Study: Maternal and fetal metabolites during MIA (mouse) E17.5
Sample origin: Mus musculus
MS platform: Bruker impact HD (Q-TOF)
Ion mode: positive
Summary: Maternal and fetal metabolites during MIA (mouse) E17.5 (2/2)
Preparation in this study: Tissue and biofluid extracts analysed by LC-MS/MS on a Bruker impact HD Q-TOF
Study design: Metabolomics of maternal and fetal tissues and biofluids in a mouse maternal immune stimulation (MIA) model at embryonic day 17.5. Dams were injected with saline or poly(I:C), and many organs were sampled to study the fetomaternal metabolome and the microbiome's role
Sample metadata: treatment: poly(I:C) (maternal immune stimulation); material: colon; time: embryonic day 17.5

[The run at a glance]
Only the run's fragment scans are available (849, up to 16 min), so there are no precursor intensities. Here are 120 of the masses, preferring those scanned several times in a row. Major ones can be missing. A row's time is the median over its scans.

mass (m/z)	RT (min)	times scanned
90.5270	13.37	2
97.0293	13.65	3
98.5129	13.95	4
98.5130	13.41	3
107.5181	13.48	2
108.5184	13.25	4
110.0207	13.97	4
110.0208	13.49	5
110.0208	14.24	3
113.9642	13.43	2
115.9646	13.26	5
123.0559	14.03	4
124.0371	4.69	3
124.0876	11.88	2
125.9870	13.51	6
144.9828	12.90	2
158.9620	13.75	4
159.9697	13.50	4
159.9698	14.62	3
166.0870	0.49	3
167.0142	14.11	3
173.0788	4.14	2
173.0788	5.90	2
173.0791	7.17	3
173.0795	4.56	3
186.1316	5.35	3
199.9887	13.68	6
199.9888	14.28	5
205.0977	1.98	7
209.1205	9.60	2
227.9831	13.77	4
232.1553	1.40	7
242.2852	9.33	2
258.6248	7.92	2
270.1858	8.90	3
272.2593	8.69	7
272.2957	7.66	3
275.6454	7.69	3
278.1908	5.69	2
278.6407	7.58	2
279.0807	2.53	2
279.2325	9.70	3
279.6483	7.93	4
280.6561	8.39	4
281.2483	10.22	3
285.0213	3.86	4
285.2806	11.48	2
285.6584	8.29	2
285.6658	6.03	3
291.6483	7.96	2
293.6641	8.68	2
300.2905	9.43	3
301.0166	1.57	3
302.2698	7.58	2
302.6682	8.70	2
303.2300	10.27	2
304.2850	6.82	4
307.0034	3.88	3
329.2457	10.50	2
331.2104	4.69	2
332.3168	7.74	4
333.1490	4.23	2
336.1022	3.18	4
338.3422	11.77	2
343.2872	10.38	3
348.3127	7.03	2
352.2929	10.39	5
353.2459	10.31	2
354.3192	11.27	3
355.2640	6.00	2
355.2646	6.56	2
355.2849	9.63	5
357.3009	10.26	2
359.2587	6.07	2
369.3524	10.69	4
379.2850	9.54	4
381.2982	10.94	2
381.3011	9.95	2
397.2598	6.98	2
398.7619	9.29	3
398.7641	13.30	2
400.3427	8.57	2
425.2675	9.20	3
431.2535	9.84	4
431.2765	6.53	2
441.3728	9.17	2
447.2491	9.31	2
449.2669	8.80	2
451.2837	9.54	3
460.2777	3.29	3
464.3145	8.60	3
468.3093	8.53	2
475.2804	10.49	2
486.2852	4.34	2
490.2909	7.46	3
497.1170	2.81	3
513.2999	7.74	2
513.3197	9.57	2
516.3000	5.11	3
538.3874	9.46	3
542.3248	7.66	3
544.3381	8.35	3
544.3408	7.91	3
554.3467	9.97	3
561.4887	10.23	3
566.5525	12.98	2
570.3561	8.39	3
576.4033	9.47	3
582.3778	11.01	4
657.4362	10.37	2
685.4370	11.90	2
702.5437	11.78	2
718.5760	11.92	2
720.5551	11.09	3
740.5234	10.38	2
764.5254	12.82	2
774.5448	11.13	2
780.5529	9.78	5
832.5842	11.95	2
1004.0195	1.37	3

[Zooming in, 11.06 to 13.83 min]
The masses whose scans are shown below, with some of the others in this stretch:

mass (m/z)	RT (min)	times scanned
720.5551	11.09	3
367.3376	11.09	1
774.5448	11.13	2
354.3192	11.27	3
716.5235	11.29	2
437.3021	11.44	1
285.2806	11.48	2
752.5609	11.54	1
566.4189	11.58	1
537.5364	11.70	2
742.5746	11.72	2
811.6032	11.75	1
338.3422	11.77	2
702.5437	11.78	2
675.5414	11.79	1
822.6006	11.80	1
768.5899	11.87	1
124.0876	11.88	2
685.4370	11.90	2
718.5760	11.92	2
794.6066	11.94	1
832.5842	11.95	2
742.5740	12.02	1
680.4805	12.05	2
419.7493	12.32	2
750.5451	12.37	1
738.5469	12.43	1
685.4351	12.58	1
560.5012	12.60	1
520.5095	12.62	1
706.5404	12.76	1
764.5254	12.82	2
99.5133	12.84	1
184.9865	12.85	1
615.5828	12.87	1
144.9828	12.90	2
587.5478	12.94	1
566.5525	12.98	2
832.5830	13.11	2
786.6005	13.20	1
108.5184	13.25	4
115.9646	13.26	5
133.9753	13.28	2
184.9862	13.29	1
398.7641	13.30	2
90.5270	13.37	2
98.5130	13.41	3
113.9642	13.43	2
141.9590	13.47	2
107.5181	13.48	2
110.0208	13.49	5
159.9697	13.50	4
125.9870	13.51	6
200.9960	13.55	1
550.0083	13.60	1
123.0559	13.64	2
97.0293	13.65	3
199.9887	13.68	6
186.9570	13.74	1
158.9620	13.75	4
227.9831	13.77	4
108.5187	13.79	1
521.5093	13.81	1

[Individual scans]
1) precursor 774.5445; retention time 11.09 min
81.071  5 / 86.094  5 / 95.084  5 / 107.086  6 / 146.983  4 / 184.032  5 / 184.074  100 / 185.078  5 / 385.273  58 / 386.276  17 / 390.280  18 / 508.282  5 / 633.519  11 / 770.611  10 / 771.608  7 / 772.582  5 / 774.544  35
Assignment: The ion is C45H77NO7P+. Class: Glycerophospholipids.
Fragment ions:
107.086 C8H11+
184.074 C5H15NO4P+
385.273 C18H42O6P+
390.280 C27H36NO+
508.282 C27H43NO6P+
774.544 precursor

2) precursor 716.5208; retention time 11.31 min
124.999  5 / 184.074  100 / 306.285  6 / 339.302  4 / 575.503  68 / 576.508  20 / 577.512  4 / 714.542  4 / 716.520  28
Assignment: The ion is C39H75NO8P+. Class: Glycerophospholipids.
Fragment ions:
184.074 C5H15NO4P+
716.520 precursor

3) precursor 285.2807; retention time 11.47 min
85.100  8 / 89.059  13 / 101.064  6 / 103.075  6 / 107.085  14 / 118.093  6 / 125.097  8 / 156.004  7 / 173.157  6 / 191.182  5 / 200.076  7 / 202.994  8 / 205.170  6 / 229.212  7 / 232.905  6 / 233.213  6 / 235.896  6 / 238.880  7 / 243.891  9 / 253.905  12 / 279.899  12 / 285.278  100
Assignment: Low-mass fragments fit 103.075 C5H11O2+.

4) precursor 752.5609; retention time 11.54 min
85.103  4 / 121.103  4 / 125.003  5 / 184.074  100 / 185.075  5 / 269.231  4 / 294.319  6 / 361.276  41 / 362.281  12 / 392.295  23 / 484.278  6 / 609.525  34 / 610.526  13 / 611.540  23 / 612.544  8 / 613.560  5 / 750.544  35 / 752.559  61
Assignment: Tentative composition C43H79NO7P+.
Fragment ions:
121.103 C9H13+
184.074 C5H15NO4P+
611.540 C41H71O3+
752.559 precursor

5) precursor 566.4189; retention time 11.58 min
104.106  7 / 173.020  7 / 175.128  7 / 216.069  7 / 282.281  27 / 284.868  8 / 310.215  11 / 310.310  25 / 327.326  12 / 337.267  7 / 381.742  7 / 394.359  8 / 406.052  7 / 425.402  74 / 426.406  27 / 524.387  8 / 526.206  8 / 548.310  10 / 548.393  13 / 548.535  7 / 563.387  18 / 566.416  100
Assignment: lysophosphatidylethanolamine; LPE 24:0; C29H60NO7P; [M+H]+.
Fragment ions:
282.281 C18H36NO+
310.215 C14H33NO4P+
327.326 C21H43O2+
425.402 C27H53O3+
566.416 precursor

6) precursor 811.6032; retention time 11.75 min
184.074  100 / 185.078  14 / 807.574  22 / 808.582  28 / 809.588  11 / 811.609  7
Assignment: Probably PC 38:4, C46H84NO8P, as [M+H]+. The selected precursor is its M+1 isotope peak.

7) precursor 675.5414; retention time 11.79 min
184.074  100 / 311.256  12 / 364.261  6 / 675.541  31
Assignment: Probably SM 32:1;O2, C37H75N2O6P, as [M+H]+.
Fragment ions:
184.074 C5H15NO4P+
364.261 C18H39NO4P+
675.541 precursor

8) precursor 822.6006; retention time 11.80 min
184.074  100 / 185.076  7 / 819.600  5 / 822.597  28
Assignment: Ion C47H85NO8P+, likely [M+H]+ of C47H84NO8P; structure open. Class: Glycerophospholipids.
Fragment ions:
184.074 C5H15NO4P+
822.597 precursor

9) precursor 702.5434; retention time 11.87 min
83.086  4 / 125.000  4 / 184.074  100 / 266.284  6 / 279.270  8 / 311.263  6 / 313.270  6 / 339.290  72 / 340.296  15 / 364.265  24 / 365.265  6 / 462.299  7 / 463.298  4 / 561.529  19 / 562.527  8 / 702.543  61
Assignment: The ion is C39H77NO7P+. Class: Glycerophospholipids.
Fragment ions:
83.086 C6H11+
125.000 C2H6O4P+
184.074 C5H15NO4P+
266.284 C18H36N+
279.270 C19H35O+
339.290 C21H39O3+
364.265 C25H34NO+
462.299 C23H45NO6P+
702.543 precursor

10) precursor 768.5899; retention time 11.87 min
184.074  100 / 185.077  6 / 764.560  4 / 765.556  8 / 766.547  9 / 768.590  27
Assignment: Probably PC O-36:4, C44H82NO7P, as [M+H]+. A better scan would help confirm this.
Fragment ions:
184.074 C5H15NO4P+
768.590 precursor

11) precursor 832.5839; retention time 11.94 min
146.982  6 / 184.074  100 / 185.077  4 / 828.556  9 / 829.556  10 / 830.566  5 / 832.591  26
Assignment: Ion C48H83NO8P+, likely [M+H]+ of C48H82NO8P; structure open. Class: Glycerophospholipids.
Fragment ions:
184.074 C5H15NO4P+
832.591 precursor

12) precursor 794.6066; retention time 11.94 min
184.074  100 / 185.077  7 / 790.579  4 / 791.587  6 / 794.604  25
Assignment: Lipid: PC O-38:5 (C46H84NO7P, [M+H]+).
Fragment ions:
184.074 C5H15NO4P+
794.604 precursor

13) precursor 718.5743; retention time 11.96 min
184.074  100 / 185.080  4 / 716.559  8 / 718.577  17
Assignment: [M+H]+ of PC O-32:1, C40H80NO7P (rule-based lipid annotation).
Fragment ions:
184.074 C5H15NO4P+
718.577 precursor

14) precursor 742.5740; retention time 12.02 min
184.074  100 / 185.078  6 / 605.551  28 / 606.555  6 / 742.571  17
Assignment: [M+H]+ of PC O-34:3, C42H80NO7P (rule-based lipid annotation).
Fragment ions:
184.074 C5H15NO4P+
605.551 C39H73O4+
742.571 precursor

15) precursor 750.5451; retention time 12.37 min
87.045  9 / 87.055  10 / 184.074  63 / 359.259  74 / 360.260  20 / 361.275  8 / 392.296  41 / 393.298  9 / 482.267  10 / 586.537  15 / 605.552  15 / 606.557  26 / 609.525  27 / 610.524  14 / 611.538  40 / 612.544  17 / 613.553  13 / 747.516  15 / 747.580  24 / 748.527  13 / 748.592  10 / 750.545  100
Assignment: The ion is C43H77NO7P+. Class: Glycerophospholipids.
Fragment ions:
87.045 C4H7O2+
184.074 C5H15NO4P+
359.259 C23H35O3+
361.275 C23H37O3+
392.296 C27H38NO+
482.267 C25H41NO6P+
586.537 C42H68N+
605.552 C39H73O4+
609.525 C41H69O3+
750.545 precursor

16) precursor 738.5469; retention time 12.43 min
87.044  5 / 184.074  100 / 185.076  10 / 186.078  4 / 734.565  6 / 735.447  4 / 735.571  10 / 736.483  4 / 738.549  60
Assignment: Lipid: PC O-34:5 (C42H76NO7P, [M+H]+).
Fragment ions:
87.044 C4H7O2+
184.074 C5H15NO4P+
738.549 precursor

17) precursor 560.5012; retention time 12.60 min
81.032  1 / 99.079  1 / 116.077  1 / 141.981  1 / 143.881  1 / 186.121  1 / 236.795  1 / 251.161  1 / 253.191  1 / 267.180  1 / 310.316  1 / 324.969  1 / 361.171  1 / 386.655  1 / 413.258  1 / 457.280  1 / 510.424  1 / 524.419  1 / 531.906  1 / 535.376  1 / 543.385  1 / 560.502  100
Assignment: The ion is C34H67NNaO3+. This ion alone may not settle the call.

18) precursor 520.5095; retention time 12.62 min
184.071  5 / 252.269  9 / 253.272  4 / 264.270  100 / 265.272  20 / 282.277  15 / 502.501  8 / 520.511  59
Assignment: The ion is C34H66NO2+. Class: Sphingolipids.
Fragment ions:
252.269 C17H34N+
264.270 C18H34N+
502.501 C34H64NO+ loss of H2O
520.511 precursor

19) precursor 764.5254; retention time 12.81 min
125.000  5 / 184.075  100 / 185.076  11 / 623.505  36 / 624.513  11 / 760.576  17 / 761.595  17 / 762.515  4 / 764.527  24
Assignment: The ion is C43H75NO8P+. Class: Glycerophospholipids.
Fragment ions:
125.000 C2H6O4P+
184.075 C5H15NO4P+
623.505 C41H67O4+
624.513 C37H71NO4P+
764.527 precursor

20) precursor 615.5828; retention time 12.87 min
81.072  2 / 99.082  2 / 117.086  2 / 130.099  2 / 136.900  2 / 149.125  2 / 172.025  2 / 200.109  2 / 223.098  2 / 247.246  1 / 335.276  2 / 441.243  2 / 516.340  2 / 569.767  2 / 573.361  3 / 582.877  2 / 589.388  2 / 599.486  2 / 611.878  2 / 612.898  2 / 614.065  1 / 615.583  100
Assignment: Tentative composition C38H76N2NaO2+. This ion alone may not settle the call.

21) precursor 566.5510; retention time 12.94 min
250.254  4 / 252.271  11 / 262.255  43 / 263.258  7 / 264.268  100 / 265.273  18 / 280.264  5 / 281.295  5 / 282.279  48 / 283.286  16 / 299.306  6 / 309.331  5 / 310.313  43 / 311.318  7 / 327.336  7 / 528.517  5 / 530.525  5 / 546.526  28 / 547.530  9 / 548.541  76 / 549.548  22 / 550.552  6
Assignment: ceramide; Cer 36:1;O2; C36H71NO3; [M+H]+.
Fragment ions:
250.254 C17H32N+
262.255 C18H32N+
264.268 C18H34N+
280.264 C18H34NO+
548.541 C36H70NO2+ loss of H2O

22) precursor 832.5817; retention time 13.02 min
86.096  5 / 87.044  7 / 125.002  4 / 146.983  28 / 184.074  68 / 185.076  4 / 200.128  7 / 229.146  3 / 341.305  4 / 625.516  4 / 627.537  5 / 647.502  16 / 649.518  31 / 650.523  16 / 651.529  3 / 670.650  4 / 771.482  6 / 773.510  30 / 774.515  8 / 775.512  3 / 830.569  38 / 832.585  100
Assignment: Tentative composition C46H84NNaO8P+. This ion alone may not settle the call.
Fragment ions:
86.096 C5H12N+
87.044 C4H7O2+
146.983 C2H5NaO4P+
200.128 C10H18NO3+
341.305 C21H41O3+
627.537 C41H71O4+
670.650 C45H84NO2+
773.510 C43H75NaO8P+ loss of C3H9N
832.585 precursor

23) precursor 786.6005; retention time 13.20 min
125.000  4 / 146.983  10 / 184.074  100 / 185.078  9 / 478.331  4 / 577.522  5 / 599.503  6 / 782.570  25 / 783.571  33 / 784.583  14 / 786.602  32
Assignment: The ion is C44H85NO8P+. Class: Glycerophospholipids.
Fragment ions:
125.000 C2H6O4P+
184.074 C5H15NO4P+
478.331 C24H49NO6P+
577.522 C37H69O4+
786.602 precursor

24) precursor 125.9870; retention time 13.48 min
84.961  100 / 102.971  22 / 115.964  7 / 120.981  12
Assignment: Likely inorganic or metal-containing ion.

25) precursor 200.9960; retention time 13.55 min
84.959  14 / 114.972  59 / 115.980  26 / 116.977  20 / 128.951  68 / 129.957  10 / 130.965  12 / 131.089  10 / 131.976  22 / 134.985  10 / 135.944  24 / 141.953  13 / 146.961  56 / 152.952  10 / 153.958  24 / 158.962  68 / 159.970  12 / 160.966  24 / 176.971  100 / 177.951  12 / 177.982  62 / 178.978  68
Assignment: Likely inorganic or metal-containing ion. A better scan would help confirm this.

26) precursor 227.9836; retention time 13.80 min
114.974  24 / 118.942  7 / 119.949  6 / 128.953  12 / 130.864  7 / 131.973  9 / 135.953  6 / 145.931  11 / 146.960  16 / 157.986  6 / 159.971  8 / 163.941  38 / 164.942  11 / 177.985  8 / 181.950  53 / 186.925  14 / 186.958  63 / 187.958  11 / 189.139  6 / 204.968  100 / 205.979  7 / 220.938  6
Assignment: Likely inorganic or metal-containing ion.

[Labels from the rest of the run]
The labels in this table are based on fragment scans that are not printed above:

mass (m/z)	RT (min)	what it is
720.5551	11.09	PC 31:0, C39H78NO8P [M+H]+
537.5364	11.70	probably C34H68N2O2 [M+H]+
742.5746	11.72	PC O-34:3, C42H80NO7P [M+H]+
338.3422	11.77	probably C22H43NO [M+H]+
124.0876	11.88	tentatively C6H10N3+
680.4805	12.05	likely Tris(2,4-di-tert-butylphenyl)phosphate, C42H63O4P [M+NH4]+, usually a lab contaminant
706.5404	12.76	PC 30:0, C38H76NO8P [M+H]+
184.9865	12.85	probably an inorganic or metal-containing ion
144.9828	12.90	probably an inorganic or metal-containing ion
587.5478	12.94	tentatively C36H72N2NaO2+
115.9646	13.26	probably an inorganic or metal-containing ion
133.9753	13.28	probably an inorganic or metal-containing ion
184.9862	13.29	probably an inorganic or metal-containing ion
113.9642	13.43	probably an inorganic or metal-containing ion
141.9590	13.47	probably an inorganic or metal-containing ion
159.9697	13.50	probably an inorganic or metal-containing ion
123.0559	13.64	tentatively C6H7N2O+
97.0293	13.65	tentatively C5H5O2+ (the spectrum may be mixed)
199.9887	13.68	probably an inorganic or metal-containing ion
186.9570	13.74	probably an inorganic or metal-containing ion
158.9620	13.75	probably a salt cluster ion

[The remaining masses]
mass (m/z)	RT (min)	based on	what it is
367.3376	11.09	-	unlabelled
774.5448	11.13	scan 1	C45H77NO7P+
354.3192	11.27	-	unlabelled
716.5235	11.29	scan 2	C39H75NO8P+
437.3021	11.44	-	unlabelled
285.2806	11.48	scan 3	unlabelled
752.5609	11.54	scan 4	tentatively C43H79NO7P+
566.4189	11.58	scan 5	LPE 24:0, C29H60NO7P [M+H]+
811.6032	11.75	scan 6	perhaps an isotope peak of C46H85NO8P+
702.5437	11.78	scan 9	C39H77NO7P+
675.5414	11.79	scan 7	likely SM 32:1;O2, C37H75N2O6P [M+H]+
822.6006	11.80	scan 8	probably C47H84NO8P [M+H]+
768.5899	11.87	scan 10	likely PC O-36:4, C44H82NO7P [M+H]+
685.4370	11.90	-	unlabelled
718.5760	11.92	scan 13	PC O-32:1, C40H80NO7P [M+H]+
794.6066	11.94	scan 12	PC O-38:5, C46H84NO7P [M+H]+
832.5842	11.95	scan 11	probably C48H82NO8P [M+H]+
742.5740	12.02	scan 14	PC O-34:3, C42H80NO7P [M+H]+
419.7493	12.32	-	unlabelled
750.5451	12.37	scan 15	C43H77NO7P+
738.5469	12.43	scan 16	PC O-34:5, C42H76NO7P [M+H]+
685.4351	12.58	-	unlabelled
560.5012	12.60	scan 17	probably C34H67NNaO3+
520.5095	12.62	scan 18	C34H66NO2+
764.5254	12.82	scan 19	C43H75NO8P+
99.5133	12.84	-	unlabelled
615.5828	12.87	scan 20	tentatively C38H76N2NaO2+
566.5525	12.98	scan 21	Cer 36:1;O2, C36H71NO3 [M+H]+
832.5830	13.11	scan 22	tentatively C46H84NNaO8P+
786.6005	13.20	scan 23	C44H85NO8P+
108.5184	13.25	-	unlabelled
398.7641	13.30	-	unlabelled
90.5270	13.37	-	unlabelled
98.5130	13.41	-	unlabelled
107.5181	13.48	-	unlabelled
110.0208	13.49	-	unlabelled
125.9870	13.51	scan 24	probably an inorganic or metal-containing ion
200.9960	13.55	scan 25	probably an inorganic or metal-containing ion
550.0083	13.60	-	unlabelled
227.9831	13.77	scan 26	probably an inorganic or metal-containing ion
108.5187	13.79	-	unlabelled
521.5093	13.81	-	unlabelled